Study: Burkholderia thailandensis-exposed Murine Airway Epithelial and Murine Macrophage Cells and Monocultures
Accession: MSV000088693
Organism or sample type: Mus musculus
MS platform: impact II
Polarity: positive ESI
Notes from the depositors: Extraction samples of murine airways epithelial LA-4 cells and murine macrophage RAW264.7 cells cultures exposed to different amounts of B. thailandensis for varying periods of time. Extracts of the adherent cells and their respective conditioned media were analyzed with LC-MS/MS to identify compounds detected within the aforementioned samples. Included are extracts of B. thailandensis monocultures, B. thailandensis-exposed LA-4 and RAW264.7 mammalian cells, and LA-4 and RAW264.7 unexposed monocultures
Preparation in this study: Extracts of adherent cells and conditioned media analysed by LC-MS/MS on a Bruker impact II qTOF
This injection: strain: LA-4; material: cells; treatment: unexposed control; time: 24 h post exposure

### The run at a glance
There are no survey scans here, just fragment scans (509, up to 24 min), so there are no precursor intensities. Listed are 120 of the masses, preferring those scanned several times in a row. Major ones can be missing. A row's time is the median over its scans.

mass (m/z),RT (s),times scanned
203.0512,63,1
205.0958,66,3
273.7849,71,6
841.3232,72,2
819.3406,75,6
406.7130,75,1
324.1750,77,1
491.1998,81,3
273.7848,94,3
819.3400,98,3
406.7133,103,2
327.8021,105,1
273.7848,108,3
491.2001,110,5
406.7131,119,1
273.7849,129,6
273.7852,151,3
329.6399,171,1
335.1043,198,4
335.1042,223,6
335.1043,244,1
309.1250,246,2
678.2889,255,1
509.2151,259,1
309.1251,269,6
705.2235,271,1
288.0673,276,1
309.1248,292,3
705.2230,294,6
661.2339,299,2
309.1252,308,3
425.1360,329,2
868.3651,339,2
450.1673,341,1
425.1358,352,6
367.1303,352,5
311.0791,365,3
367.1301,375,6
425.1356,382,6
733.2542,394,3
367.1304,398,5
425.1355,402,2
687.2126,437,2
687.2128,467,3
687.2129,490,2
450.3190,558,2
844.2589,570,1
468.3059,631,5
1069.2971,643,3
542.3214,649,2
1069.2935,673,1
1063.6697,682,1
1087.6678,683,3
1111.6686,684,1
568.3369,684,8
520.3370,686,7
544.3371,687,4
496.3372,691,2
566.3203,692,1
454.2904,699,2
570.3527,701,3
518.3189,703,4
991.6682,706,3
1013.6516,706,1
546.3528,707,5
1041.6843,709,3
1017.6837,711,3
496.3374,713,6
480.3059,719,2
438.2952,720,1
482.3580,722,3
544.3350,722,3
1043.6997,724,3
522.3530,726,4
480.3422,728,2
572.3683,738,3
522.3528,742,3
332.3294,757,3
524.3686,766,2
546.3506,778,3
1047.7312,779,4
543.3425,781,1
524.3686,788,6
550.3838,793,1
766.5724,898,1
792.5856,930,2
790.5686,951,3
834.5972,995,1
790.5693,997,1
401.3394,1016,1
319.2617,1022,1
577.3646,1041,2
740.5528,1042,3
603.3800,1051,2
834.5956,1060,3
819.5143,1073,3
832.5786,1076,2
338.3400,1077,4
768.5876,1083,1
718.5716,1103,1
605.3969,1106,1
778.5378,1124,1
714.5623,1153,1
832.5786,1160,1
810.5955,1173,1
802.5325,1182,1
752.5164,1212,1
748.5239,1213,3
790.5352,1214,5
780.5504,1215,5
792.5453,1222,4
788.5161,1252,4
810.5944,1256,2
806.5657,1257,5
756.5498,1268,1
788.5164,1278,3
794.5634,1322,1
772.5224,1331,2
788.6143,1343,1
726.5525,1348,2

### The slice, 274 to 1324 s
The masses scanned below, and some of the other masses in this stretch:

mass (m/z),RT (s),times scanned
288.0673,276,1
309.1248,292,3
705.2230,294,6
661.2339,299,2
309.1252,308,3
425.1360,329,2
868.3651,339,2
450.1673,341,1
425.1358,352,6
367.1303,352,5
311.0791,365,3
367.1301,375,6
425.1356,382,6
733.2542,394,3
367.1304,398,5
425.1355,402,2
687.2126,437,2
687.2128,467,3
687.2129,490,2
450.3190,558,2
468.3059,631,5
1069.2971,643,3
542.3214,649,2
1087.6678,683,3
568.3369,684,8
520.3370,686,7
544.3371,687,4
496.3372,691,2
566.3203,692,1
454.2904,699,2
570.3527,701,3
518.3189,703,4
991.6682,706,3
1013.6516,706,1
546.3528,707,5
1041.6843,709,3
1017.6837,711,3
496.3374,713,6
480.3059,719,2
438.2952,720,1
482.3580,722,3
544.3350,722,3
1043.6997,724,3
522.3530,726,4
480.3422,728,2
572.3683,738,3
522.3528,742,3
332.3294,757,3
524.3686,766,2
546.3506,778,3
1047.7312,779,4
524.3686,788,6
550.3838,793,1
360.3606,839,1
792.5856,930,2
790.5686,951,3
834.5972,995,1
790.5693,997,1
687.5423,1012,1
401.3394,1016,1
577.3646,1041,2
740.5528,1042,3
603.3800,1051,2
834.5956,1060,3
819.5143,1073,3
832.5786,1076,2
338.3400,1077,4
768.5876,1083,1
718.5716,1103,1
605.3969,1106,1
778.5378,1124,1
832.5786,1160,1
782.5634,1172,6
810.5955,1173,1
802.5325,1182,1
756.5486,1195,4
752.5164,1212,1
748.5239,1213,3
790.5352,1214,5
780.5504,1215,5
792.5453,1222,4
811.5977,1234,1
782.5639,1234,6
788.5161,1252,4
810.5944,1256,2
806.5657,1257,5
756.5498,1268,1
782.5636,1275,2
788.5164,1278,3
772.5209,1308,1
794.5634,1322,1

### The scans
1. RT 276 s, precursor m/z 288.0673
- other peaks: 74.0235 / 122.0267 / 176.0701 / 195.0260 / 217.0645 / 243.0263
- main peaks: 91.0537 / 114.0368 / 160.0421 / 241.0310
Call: Formula only (level 4): C15H13NO3S, [M+H]+.

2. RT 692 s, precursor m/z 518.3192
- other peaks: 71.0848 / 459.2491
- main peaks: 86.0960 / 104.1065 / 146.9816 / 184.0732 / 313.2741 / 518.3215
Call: Composition C24H50NNaO7P+; not identified further. Likely class: Glycerophospholipids.

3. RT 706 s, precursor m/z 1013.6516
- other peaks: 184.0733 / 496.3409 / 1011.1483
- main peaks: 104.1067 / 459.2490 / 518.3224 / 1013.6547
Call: Composition C48H100N2NaO14P2+; not identified further. Likely class: Glycerophospholipids.

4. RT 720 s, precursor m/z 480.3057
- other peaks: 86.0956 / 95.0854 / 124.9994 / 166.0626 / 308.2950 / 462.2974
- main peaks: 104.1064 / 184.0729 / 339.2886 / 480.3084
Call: Composition C23H47NO7P+; not identified further. Likely class: Glycerophospholipids.

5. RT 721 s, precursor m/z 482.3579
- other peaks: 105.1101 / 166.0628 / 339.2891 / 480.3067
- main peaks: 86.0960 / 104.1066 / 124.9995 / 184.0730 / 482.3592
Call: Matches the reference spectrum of LPC O-16:0: C24H52NO6P, ion [M+H]+. Compound class: ether lysophosphatidylcholine.

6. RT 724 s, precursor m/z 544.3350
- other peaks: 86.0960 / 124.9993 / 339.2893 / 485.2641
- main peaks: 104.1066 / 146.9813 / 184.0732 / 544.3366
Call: Lipid LPC 18:1 (C26H52NO7P, [M+Na]+), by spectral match.

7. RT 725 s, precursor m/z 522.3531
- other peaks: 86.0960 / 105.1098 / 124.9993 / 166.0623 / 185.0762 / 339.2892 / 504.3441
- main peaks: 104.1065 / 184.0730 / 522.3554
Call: Comes out with scan 6, and the two masses fit one molecule, C26H52NO7P, as [M+Na]+ there and [M+H]+ here. Lipid: LPC 18:1 (C26H52NO7P, [M+H]+).

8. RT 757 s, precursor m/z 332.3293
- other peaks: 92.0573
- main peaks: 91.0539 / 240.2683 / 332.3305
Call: Benzyl-dimethyl-tetradecylammonium, CCCCCCCCCCCCCC[N+](C)(C)Cc1ccccc1 or a close isomer (C23H42N, [M]+). Likely class: Benzene and substituted derivatives.

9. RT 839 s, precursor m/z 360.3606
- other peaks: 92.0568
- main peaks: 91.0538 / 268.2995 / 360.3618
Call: Cetalkonium, CCCCCCCCCCCCCCCC[N+](C)(C)Cc1ccccc1 or a close isomer (C25H46N, [M]+). Likely class: Benzene and substituted derivatives.

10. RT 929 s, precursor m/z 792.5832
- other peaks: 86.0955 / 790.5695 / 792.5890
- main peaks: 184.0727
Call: Best ion formula, uncertain: C46H83NO7P+. A better scan would help confirm this.

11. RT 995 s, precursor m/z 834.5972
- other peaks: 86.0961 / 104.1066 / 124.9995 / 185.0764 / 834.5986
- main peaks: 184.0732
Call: PC 40:6, C48H84NO8P, [M+H]+; phosphatidylcholine by its class-specific fragments. Only the total of carbons and double bonds is known.

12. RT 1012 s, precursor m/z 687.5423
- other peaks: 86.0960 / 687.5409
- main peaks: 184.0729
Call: Ion C38H76N2O6P+, likely [M+H]+ of C38H75N2O6P; structure open. Likely class: Sphingolipids.

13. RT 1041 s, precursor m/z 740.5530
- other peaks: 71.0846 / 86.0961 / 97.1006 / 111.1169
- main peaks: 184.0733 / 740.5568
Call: Level 3: PC O-34:4 | C42H78NO7P | [M+H]+.

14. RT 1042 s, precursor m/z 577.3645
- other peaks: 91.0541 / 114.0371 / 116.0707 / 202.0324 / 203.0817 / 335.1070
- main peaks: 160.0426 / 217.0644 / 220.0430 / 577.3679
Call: Ion C32H53N2O5S+, likely [M+H]+ of C32H52N2O5S; structure open.
Ranked candidates for C32H52N2O5S [M+H]+: CCCCCCCCCCCCCCCCOC(=O)C(NC(=O)Cc1ccccc1)C1NC(C(=O)O)C(C)(C)S1 (in silico): 0.22 | none of these: 0.78

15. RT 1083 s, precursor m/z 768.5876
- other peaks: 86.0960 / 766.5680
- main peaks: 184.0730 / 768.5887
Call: Probably PC O-36:4, C44H82NO7P, as [M+H]+.

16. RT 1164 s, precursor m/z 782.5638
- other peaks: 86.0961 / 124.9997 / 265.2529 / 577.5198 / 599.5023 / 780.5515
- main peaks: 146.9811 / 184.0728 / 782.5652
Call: Composition C42H82NNaO8P+; not identified further.

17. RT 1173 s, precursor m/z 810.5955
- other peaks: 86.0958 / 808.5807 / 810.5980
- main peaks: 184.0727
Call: Ion C46H85NO8P+, likely [M+H]+ of C46H84NO8P; structure open. Likely class: Glycerophospholipids.

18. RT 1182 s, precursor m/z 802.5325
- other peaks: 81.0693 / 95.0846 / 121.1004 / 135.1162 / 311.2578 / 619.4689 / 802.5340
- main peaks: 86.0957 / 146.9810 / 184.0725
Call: Composition C44H78NNaO8P+; not identified further.

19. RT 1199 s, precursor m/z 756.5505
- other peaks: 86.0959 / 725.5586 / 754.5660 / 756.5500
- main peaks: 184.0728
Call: Ion C42H79NO8P+, likely [M+H]+ of C42H78NO8P; structure open. Likely class: Glycerophospholipids.

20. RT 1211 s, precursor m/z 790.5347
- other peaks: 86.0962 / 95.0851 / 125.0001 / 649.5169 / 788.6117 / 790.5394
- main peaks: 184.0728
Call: Composition C45H77NO8P+; not identified further.

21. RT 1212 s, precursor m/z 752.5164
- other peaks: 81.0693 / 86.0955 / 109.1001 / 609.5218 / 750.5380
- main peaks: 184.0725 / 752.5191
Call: Best ion formula, uncertain: C40H76NNaO8P+.

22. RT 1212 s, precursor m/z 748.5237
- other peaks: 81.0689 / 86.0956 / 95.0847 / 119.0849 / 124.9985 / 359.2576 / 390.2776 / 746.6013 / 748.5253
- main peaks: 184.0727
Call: Best ion formula, uncertain: C43H75NO7P+.

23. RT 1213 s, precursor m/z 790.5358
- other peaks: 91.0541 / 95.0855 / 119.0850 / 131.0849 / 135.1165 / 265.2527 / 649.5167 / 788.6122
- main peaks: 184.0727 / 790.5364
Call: Composition C45H77NO8P+; not identified further. Likely class: Glycerophospholipids.

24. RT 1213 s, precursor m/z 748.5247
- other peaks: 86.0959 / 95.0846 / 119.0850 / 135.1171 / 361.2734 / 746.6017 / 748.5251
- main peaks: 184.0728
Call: Best ion formula, uncertain: C43H75NO7P+. Likely class: Glycerophospholipids.

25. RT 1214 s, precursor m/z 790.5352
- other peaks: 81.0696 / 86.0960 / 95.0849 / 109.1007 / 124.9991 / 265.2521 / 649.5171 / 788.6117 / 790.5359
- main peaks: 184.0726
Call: Composition C45H77NO8P+; not identified further. Likely class: Glycerophospholipids.

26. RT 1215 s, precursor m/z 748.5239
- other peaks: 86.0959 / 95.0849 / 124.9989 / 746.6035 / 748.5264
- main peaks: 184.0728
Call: Composition C43H75NO7P+; not identified further. Likely class: Glycerophospholipids.

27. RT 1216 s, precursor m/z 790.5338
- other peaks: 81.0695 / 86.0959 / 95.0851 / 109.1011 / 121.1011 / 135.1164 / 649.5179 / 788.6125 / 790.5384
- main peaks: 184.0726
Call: Composition C45H77NO8P+; not identified further.

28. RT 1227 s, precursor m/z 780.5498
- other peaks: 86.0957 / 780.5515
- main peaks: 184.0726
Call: Composition C44H79NO8P+; not identified further. Likely class: Glycerophospholipids.

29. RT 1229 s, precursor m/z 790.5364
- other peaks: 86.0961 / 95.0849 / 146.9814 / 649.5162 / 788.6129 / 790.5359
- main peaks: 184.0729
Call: Composition C45H77NO8P+; not identified further. Likely class: Glycerophospholipids.

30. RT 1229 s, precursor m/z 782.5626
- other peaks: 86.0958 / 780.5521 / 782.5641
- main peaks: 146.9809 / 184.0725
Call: Composition C42H82NNaO8P+; not identified further. Likely class: Glycerophospholipids.

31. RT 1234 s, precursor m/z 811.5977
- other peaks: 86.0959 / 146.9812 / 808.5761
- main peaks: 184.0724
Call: A weak lead: PC 38:4, C46H84NO8P, [M+H]+. What was isolated is the M+1 isotope of that ion.

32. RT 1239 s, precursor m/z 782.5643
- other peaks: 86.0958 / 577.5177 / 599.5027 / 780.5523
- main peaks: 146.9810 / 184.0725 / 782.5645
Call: Composition C42H82NNaO8P+; not identified further. Likely class: Glycerophospholipids.

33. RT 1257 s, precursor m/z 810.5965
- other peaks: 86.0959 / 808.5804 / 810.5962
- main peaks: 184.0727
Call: Ion C46H85NO8P+, likely [M+H]+ of C46H84NO8P; structure open. Likely class: Glycerophospholipids.

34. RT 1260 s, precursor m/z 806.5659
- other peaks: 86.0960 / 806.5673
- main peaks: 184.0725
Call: Ion C46H81NO8P+, likely [M+H]+ of C46H80NO8P; structure open. Likely class: Glycerophospholipids.

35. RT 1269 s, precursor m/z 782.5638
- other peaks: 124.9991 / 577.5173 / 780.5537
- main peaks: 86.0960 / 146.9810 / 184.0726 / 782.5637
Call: Composition C42H82NNaO8P+; not identified further.

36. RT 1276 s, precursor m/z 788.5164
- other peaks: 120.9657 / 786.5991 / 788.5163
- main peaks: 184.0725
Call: Composition C43H76NNaO8P+; not identified further. Likely class: Glycerophospholipids. This ion alone may not settle the call.

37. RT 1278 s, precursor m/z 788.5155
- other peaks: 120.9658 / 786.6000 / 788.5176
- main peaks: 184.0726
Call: Composition C43H76NNaO8P+; not identified further. Likely class: Glycerophospholipids. This ion alone may not settle the call.

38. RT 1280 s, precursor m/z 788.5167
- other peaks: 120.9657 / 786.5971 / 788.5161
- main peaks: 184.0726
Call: Composition C43H76NNaO8P+; not identified further. Likely class: Glycerophospholipids. This ion alone may not settle the call.

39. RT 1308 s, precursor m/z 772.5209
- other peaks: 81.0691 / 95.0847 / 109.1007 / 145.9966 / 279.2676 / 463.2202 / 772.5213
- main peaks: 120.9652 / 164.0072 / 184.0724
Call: By mass alone: 109.1007 C8H13+, 95.0847 C7H11+, 81.0691 C6H9+.

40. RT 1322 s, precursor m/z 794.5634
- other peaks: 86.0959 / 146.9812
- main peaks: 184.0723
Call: Ion C45H81NO8P+, likely [M+H-H2O]+ of C45H82NO9P; structure open.

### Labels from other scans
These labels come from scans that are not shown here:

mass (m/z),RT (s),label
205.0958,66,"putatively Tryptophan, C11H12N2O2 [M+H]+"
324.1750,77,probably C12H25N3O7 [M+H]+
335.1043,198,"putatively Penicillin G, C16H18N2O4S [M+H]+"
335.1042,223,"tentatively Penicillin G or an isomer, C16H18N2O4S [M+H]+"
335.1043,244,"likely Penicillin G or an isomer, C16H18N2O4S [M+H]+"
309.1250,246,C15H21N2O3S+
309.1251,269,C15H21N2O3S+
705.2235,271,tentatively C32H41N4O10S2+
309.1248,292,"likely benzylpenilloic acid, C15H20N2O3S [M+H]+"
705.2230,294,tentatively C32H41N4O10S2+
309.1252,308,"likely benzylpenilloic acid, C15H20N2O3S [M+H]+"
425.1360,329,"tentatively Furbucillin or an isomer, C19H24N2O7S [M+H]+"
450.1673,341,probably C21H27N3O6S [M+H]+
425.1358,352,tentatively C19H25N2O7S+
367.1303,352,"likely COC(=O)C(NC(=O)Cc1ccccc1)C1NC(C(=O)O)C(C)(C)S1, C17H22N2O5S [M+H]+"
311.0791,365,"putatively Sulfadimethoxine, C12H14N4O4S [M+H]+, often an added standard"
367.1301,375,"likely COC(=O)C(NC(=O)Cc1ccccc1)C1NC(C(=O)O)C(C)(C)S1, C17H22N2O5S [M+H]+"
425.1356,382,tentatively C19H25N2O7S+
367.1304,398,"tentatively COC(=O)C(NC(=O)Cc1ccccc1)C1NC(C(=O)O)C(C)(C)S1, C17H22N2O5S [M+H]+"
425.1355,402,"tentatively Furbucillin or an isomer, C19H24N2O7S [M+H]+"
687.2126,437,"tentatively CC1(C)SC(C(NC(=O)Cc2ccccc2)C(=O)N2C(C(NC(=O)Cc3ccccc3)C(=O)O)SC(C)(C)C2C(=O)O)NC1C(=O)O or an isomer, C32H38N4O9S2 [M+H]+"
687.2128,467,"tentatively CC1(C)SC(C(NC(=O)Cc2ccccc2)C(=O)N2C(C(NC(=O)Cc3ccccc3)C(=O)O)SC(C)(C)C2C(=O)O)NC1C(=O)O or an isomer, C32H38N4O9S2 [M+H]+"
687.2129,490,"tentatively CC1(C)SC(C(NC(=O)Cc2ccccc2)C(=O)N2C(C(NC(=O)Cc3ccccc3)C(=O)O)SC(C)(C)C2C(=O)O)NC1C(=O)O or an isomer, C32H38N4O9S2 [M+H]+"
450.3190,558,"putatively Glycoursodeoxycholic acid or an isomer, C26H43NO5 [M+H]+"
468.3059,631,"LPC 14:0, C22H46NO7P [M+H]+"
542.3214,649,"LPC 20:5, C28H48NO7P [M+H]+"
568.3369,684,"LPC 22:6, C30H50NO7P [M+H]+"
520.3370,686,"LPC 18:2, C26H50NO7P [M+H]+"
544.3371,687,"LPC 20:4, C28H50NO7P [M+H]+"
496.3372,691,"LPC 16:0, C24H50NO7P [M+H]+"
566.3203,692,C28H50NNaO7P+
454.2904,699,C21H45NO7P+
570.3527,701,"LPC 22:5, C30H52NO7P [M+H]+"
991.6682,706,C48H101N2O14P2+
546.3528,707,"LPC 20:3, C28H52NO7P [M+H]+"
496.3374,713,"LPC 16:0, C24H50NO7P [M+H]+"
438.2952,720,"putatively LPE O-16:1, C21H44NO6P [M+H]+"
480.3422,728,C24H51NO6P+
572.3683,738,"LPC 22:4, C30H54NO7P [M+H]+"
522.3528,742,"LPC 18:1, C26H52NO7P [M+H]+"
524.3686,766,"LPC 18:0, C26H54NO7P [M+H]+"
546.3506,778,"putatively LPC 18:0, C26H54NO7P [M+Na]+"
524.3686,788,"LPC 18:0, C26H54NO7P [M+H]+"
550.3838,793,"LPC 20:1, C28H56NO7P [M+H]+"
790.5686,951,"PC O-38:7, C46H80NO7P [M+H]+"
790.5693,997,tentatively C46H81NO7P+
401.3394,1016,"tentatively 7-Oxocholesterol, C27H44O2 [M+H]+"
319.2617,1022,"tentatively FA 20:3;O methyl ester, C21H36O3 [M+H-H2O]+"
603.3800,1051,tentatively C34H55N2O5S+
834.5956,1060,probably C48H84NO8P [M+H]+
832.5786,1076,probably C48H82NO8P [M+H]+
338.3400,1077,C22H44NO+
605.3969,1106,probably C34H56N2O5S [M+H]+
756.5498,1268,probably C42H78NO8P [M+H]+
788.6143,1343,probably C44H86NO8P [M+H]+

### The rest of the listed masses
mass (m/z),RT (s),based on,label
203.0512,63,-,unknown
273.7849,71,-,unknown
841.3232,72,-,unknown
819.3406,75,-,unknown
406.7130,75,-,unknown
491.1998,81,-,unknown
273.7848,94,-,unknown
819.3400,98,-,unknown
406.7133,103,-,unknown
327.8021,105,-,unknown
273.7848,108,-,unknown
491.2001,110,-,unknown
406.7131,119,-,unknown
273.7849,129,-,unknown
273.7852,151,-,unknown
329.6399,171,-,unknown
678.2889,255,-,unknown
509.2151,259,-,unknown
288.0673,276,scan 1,probably C15H13NO3S [M+H]+
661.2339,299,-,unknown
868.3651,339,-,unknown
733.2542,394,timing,probably [2M+H]+ of the molecule that gives 367.1304 (C17H22N2O5S)
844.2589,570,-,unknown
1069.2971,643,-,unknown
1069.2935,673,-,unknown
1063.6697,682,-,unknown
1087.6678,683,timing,probably [2M+H]+ of the molecule that gives 544.3371 (LPC 20:4)
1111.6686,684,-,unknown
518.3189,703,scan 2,C24H50NNaO7P+
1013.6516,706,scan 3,C48H100N2NaO14P2+
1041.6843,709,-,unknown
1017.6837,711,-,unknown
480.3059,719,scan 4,C23H47NO7P+
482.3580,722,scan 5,"putatively LPC O-16:0, C24H52NO6P [M+H]+"
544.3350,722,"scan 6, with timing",probably [M+Na]+ of the molecule that gives 522.3530 (LPC 18:1)
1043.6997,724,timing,probably [2M+H]+ of the molecule that gives 522.3530 (LPC 18:1)
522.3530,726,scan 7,"LPC 18:1, C26H52NO7P [M+H]+"
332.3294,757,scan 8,"Benzyl-dimethyl-tetradecylammonium or an isomer, C23H42N [M]+, usually a lab contaminant"
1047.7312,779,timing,probably [2M+H]+ of the molecule that gives 546.3506 (putatively LPC 18:0)
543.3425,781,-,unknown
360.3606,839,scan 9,"Cetalkonium or an isomer, C25H46N [M]+, usually a lab contaminant"
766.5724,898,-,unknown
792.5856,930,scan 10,tentatively C46H83NO7P+
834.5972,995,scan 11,"PC 40:6, C48H84NO8P [M+H]+"
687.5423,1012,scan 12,probably C38H75N2O6P [M+H]+
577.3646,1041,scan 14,probably C32H52N2O5S [M+H]+
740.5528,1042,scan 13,"PC O-34:4, C42H78NO7P [M+H]+"
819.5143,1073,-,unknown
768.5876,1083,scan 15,"likely PC O-36:4, C44H82NO7P [M+H]+"
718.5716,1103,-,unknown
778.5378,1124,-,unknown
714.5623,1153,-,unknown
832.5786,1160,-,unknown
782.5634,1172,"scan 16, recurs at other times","C42H82NNaO8P+ (perhaps background, or a peak's tail)"
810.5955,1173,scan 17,probably C46H84NO8P [M+H]+
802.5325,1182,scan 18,C44H78NNaO8P+
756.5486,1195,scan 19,probably C42H78NO8P [M+H]+
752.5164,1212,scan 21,tentatively C40H76NNaO8P+
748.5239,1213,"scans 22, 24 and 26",tentatively C43H75NO7P+
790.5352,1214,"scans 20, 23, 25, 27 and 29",C45H77NO8P+
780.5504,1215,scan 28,C44H79NO8P+
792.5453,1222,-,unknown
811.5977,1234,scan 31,perhaps an isotope peak of C46H85NO8P+
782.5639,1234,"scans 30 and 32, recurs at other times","C42H82NNaO8P+ (perhaps background, or a peak's tail)"
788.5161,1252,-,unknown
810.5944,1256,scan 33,probably C46H84NO8P [M+H]+
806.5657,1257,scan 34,probably C46H80NO8P [M+H]+
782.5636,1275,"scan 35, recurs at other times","C42H82NNaO8P+ (perhaps background, or a peak's tail)"
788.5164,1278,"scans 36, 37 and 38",probably C43H76NNaO8P+
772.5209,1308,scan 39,unknown
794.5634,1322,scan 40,probably C45H82NO9P [M+H-H2O]+
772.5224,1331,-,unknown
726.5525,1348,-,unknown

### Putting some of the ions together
- At 398 s, 2 masses probably come from one molecule, tentatively COC(=O)C(NC(=O)Cc1ccccc1)C1NC(C(=O)O)C(C)(C)S1 (C17H22N2O5S): 367.1304 [M+H]+ and 733.2542 [2M+H]+.
- At 687 s, 2 masses probably come from one molecule, LPC 20:4 (C28H50NO7P): 544.3371 [M+H]+ and 1087.6678 [2M+H]+.
- At 726 s, 3 masses probably come from one molecule, LPC 18:1 (C26H52NO7P): 522.3530 [M+H]+, 544.3350 [M+Na]+ and 1043.6997 [2M+H]+.
- At 778 s, 2 masses probably come from one molecule, putatively LPC 18:0 (C26H54NO7P): 546.3506 [M+Na]+ and 1047.7312 [2M+H]+.